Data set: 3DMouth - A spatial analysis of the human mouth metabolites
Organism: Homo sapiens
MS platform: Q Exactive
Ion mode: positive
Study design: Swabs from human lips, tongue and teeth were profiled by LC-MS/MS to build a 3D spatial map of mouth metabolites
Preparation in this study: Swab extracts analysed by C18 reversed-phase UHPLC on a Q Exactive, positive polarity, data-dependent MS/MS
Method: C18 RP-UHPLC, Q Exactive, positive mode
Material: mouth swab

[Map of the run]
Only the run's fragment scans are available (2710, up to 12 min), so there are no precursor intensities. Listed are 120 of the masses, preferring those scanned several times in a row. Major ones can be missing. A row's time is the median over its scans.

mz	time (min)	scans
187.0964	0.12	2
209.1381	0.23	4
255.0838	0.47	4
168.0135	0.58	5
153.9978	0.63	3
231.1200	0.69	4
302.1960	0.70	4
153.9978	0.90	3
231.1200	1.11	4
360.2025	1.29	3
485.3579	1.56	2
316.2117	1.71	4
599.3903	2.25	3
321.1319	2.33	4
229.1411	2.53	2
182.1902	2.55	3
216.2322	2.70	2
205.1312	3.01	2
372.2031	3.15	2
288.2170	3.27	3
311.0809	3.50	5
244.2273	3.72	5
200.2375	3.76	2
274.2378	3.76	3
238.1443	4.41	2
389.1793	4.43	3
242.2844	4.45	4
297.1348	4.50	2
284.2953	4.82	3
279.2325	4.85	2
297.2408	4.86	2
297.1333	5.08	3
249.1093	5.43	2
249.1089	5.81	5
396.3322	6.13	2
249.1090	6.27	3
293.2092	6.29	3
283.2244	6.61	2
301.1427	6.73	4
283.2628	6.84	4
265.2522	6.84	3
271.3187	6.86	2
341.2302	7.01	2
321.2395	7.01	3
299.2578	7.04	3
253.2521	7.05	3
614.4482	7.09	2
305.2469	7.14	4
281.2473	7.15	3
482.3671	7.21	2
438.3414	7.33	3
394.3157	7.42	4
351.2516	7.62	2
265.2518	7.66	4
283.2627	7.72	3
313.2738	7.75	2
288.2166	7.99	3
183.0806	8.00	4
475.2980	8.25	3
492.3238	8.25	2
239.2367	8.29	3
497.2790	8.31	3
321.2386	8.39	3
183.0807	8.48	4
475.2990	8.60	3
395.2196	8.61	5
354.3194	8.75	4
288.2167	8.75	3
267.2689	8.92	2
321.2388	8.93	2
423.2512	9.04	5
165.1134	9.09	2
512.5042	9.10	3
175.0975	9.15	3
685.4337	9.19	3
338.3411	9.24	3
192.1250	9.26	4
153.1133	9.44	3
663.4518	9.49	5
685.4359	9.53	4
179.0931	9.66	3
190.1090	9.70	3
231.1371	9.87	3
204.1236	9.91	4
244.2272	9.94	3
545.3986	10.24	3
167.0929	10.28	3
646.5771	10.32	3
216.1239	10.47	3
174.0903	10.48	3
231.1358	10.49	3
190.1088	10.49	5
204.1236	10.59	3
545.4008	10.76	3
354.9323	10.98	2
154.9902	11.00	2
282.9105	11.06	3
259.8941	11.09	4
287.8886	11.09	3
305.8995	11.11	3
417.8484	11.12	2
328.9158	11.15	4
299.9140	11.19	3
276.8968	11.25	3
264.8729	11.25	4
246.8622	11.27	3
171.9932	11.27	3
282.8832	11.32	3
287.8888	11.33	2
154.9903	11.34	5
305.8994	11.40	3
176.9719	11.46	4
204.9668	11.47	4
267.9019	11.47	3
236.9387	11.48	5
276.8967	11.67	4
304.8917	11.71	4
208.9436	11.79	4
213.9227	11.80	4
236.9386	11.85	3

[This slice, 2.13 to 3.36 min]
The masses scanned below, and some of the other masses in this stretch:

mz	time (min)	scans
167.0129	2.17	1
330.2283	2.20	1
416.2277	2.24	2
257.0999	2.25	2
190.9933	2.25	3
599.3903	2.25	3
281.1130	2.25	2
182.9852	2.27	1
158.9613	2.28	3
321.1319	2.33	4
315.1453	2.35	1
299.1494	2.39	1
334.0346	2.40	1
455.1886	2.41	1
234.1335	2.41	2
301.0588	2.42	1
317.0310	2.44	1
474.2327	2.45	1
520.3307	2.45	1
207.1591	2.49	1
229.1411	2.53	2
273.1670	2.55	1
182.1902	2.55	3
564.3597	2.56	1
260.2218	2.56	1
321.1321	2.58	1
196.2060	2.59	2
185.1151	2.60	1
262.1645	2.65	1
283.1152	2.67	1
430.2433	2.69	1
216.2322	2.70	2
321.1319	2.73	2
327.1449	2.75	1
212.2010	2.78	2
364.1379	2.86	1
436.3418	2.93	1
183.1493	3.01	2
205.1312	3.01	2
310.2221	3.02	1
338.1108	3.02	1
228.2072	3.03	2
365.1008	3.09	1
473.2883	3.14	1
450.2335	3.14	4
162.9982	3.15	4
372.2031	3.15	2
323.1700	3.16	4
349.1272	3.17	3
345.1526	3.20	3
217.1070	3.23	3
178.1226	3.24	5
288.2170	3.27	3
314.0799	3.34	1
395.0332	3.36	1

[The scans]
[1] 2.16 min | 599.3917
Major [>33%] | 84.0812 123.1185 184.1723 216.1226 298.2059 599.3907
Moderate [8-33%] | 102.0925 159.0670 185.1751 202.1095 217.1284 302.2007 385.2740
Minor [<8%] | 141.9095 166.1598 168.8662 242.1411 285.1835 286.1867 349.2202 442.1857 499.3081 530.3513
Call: Tentative composition C31H55N2O9+. Confidence 0.67.
Assigned peaks: 599.3907 = C31H55N2O9+ (precursor); 385.2740 = C20H37N2O5+; 349.2202 = C17H33O7+; 242.1411 = C12H20NO4+; 216.1226 = C10H18NO4+; 202.1095 = C9H16NO4+; 184.1723 = C11H22NO+; 166.1598 = C11H20N+; 159.0670 = C7H11O4+; 123.1185 = C9H15+; 102.0925 = C5H12NO+; 84.0812 = C5H10N+

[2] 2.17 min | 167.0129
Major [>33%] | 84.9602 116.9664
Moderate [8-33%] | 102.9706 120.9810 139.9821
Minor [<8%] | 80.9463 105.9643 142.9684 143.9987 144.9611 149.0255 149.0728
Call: Likely inorganic or metal-containing ion. Confidence 0.80.

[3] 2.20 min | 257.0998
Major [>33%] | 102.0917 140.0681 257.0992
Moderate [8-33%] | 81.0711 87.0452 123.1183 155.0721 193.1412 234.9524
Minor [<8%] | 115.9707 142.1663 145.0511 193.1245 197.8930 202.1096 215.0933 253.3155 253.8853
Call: Ion formula C10H18NaO6+; adduct and structure open. This ion alone may not settle the call.

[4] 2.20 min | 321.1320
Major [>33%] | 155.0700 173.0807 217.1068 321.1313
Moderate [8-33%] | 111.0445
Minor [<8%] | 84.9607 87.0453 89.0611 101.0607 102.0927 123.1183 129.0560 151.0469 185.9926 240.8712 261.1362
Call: Small ions: 123.1183 C9H15+. Candidate ion formulas, none certain: C17H21O6+, score 0.37; C12H21N2O8+, score 0.13. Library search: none.

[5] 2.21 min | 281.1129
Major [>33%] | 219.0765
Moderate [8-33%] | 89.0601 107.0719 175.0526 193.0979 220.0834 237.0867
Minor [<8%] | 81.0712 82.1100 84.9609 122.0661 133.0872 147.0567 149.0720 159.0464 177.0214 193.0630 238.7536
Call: Tentative composition C13H17N2O5+. This ion alone may not settle the call. Confidence 0.76.
Assigned peaks: 237.0867 = C11H13N2O4+; 219.0765 = C11H11N2O3+; 193.0979 = C10H13N2O2+; 193.0630 = C9H9N2O3+; 175.0526 = C9H7N2O2+; 149.0720 = C8H9N2O+; 147.0567 = C8H7N2O+; 107.0719 = C4H11O3+; 89.0601 = C4H9O2+; 81.0712 = C6H9+

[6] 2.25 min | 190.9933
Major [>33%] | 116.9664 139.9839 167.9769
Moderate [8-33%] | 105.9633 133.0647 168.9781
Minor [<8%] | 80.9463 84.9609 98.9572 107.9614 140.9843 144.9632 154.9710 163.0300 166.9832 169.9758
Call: Likely inorganic or metal-containing ion. Confidence 0.80.

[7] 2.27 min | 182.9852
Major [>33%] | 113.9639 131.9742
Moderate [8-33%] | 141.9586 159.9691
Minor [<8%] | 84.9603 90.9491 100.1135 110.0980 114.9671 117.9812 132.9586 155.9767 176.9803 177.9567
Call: Likely inorganic or metal-containing ion. Confidence 0.80.

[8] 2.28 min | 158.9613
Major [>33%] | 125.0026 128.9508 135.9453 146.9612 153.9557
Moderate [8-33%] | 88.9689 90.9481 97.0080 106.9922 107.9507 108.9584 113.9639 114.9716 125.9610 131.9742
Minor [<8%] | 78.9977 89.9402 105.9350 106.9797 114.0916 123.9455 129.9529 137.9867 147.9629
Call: Likely salt cluster ion. Confidence 0.80.

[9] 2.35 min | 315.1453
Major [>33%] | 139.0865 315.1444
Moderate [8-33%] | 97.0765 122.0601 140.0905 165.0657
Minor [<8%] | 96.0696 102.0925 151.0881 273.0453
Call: Candidate ion formulas, none certain: C16H19N4O3+, score 0.50. Top candidate: [M+H]+ of C16H18N4O3. If C16H19N4O3+: assigned product ions: 165.0657 C8H9N2O2+, 151.0881 C8H11N2O+, 139.0865 C7H11N2O+, 122.0601 C7H8NO+, 102.0925 C5H12NO+, 97.0765 C5H9N2+. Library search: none.

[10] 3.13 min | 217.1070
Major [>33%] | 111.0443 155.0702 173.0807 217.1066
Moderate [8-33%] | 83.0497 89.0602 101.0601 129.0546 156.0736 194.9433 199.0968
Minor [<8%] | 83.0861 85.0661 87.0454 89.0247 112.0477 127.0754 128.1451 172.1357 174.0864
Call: Ion formula C10H17O5+; adduct and structure open. Confidence 0.99.
Assigned peaks: 217.1066 = C10H17O5+ (precursor); 199.0968 = C10H15O4+; 173.0807 = C8H13O4+; 155.0702 = C8H11O3+; 129.0546 = C6H9O3+; 127.0754 = C7H11O2+; 111.0443 = C6H7O2+; 101.0601 = C5H9O2+; 89.0602 = C4H9O2+; 85.0661 = C5H9O+; 83.0861 = C6H11+; 83.0497 = C5H7O+

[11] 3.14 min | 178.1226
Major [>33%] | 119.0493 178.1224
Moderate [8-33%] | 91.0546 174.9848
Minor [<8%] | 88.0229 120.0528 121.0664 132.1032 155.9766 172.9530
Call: Ion formula C11H16NO+; adduct and structure open. Confidence 1.00.
Assigned peaks: 178.1224 = C11H16NO+ (precursor); 121.0664 = C8H9O+; 119.0493 = C8H7O+; 91.0546 = C7H7+

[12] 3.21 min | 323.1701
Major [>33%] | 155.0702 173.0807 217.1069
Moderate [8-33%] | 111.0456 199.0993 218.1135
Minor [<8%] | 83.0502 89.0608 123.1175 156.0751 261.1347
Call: Ion formula C14H27O8+; adduct and structure open. Confidence 0.98.
Assigned peaks: 261.1347 = C12H21O6+; 217.1069 = C10H17O5+; 173.0807 = C8H13O4+; 155.0702 = C8H11O3+; 111.0456 = C6H7O2+

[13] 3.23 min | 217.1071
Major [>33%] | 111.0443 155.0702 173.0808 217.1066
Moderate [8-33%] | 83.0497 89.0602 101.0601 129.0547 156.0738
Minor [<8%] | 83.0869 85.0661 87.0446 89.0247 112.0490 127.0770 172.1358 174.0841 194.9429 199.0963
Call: Ion formula C10H17O5+; adduct and structure open. Confidence 0.99.
Assigned peaks: 217.1066 = C10H17O5+ (precursor); 199.0963 = C10H15O4+; 173.0808 = C8H13O4+; 155.0702 = C8H11O3+; 129.0547 = C6H9O3+; 127.0770 = C7H11O2+; 111.0443 = C6H7O2+; 101.0601 = C5H9O2+; 89.0602 = C4H9O2+; 87.0446 = C4H7O2+; 83.0869 = C6H11+; 83.0497 = C5H7O+

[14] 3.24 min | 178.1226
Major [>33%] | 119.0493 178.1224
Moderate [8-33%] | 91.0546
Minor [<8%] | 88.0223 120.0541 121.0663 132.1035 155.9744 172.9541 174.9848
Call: Ion formula C11H16NO+; adduct and structure open. Confidence 1.00.
Assigned peaks: 178.1224 = C11H16NO+ (precursor); 119.0493 = C8H7O+; 91.0546 = C7H7+

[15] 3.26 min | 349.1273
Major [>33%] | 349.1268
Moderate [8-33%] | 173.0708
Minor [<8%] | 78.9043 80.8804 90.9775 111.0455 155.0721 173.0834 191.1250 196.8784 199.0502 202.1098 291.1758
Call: Formula: undetermined. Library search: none.

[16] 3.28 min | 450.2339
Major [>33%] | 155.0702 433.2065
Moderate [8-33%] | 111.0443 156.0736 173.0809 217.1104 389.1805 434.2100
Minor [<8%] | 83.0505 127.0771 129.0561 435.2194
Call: [M+NH4]+ of C20H32O10, probably 1,4,7,14,17,20-hexaoxacyclohexacosane-8,13,21,26-tetrone, O=C1CCCCC(=O)OCCOCCOC(=O)CCCCC(=O)OCCOCCO1. Confidence 0.74.
Assigned peaks: 433.2065 = C20H33O10+; 389.1805 = C18H29O9+; 173.0809 = C8H13O4+; 155.0702 = C8H11O3+; 129.0561 = C6H9O3+; 111.0443 = C6H7O2+; 83.0505 = C5H7O+
Chance of each structure for C20H32O10 [M+NH4]+: 1,4,7,14,17,20-hexaoxacyclohexacosane-8,13,21,26-tetrone, O=C1CCCCC(=O)OCCOCCOC(=O)CCCCC(=O)OCCOCCO1 (74%); not listed (26%)

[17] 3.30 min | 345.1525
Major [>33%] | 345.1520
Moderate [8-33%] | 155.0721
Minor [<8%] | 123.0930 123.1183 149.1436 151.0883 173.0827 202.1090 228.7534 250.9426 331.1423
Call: Tentative composition C16H25O8+. A better scan would help confirm this. Confidence 0.76.
Assigned peaks: 345.1520 = C16H25O8+ (precursor); 331.1423 = C15H23O8+; 173.0827 = C8H13O4+; 155.0721 = C8H11O3+; 123.1183 = C9H15+

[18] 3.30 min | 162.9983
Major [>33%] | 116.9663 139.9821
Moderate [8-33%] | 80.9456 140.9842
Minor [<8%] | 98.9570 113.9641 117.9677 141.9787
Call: Likely inorganic or metal-containing ion. Confidence 0.80.

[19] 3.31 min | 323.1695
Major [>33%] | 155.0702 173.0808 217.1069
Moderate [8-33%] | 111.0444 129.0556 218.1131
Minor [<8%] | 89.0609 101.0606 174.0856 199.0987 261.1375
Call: Ion formula C14H27O8+; adduct and structure open. Confidence 0.98.
Assigned peaks: 217.1069 = C10H17O5+; 173.0808 = C8H13O4+; 155.0702 = C8H11O3+; 129.0556 = C6H9O3+; 111.0444 = C6H7O2+; 89.0609 = C4H9O2+

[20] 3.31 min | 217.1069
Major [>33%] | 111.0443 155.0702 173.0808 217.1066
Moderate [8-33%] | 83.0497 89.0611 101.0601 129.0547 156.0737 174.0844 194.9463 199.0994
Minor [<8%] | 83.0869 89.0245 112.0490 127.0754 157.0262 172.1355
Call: Ion formula C10H17O5+; adduct and structure open. Confidence 0.99.
Assigned peaks: 217.1066 = C10H17O5+ (precursor); 199.0994 = C10H15O4+; 173.0808 = C8H13O4+; 155.0702 = C8H11O3+; 129.0547 = C6H9O3+; 127.0754 = C7H11O2+; 111.0443 = C6H7O2+; 101.0601 = C5H9O2+; 89.0611 = C4H9O2+; 83.0869 = C6H11+; 83.0497 = C5H7O+

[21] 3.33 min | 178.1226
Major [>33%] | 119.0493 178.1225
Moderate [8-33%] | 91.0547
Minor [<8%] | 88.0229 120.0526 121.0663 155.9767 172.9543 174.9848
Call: Ion formula C11H16NO+; adduct and structure open. Confidence 1.00.
Assigned peaks: 178.1225 = C11H16NO+ (precursor); 121.0663 = C8H9O+; 119.0493 = C8H7O+; 91.0547 = C7H7+

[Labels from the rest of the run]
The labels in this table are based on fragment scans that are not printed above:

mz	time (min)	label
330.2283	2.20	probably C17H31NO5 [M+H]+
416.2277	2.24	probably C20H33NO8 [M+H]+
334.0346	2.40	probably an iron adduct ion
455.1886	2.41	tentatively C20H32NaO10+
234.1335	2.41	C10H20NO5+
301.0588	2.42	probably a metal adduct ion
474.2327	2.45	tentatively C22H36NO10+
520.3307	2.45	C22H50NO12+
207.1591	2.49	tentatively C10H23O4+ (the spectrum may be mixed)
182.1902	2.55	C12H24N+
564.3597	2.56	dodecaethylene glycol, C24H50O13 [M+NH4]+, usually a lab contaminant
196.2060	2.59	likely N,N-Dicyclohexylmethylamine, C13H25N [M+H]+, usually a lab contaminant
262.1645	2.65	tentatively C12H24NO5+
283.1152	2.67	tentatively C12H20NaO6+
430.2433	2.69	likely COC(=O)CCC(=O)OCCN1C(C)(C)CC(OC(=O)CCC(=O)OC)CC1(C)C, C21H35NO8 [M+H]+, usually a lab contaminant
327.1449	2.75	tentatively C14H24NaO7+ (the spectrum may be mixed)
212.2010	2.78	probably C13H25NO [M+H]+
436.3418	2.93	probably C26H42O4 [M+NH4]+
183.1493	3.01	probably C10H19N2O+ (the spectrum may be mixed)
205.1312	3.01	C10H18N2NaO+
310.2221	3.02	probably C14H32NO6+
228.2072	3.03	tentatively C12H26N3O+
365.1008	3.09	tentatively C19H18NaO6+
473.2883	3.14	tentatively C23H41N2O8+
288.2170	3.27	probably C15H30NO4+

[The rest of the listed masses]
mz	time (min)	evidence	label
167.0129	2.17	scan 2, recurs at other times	probably an inorganic or metal-containing ion (perhaps background, or a peak's tail)
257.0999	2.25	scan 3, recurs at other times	probably C10H18NaO6+ (perhaps background, or a peak's tail)
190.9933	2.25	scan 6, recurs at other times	probably an inorganic or metal-containing ion (perhaps background, or a peak's tail)
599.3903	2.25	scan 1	tentatively C31H55N2O9+
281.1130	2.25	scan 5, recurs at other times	tentatively C13H17N2O5+ (perhaps background, or a peak's tail)
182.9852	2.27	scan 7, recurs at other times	probably an inorganic or metal-containing ion (perhaps background, or a peak's tail)
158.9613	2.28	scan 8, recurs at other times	probably a salt cluster ion (perhaps background, or a peak's tail)
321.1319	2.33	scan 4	unknown
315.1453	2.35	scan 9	unknown
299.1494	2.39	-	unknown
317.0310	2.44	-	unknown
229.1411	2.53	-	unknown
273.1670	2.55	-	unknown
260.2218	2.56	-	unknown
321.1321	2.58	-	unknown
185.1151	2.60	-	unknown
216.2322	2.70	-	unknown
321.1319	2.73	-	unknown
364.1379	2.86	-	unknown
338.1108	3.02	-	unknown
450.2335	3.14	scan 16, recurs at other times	likely 1,4,7,14,17,20-hexaoxacyclohexacosane-8,13,21,26-tetrone, C20H32O10 [M+NH4]+, usually a lab contaminant (perhaps background, or a peak's tail)
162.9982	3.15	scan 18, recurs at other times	probably an inorganic or metal-containing ion (perhaps background, or a peak's tail)
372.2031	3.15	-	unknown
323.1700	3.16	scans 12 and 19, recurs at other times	C14H27O8+ (perhaps background, or a peak's tail)
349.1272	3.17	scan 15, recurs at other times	unknown (perhaps background, or a peak's tail)
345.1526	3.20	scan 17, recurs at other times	tentatively C16H25O8+ (perhaps background, or a peak's tail)
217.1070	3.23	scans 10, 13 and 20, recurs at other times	C10H17O5+ (perhaps background, or a peak's tail)
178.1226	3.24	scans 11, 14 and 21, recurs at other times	C11H16NO+ (perhaps background, or a peak's tail)
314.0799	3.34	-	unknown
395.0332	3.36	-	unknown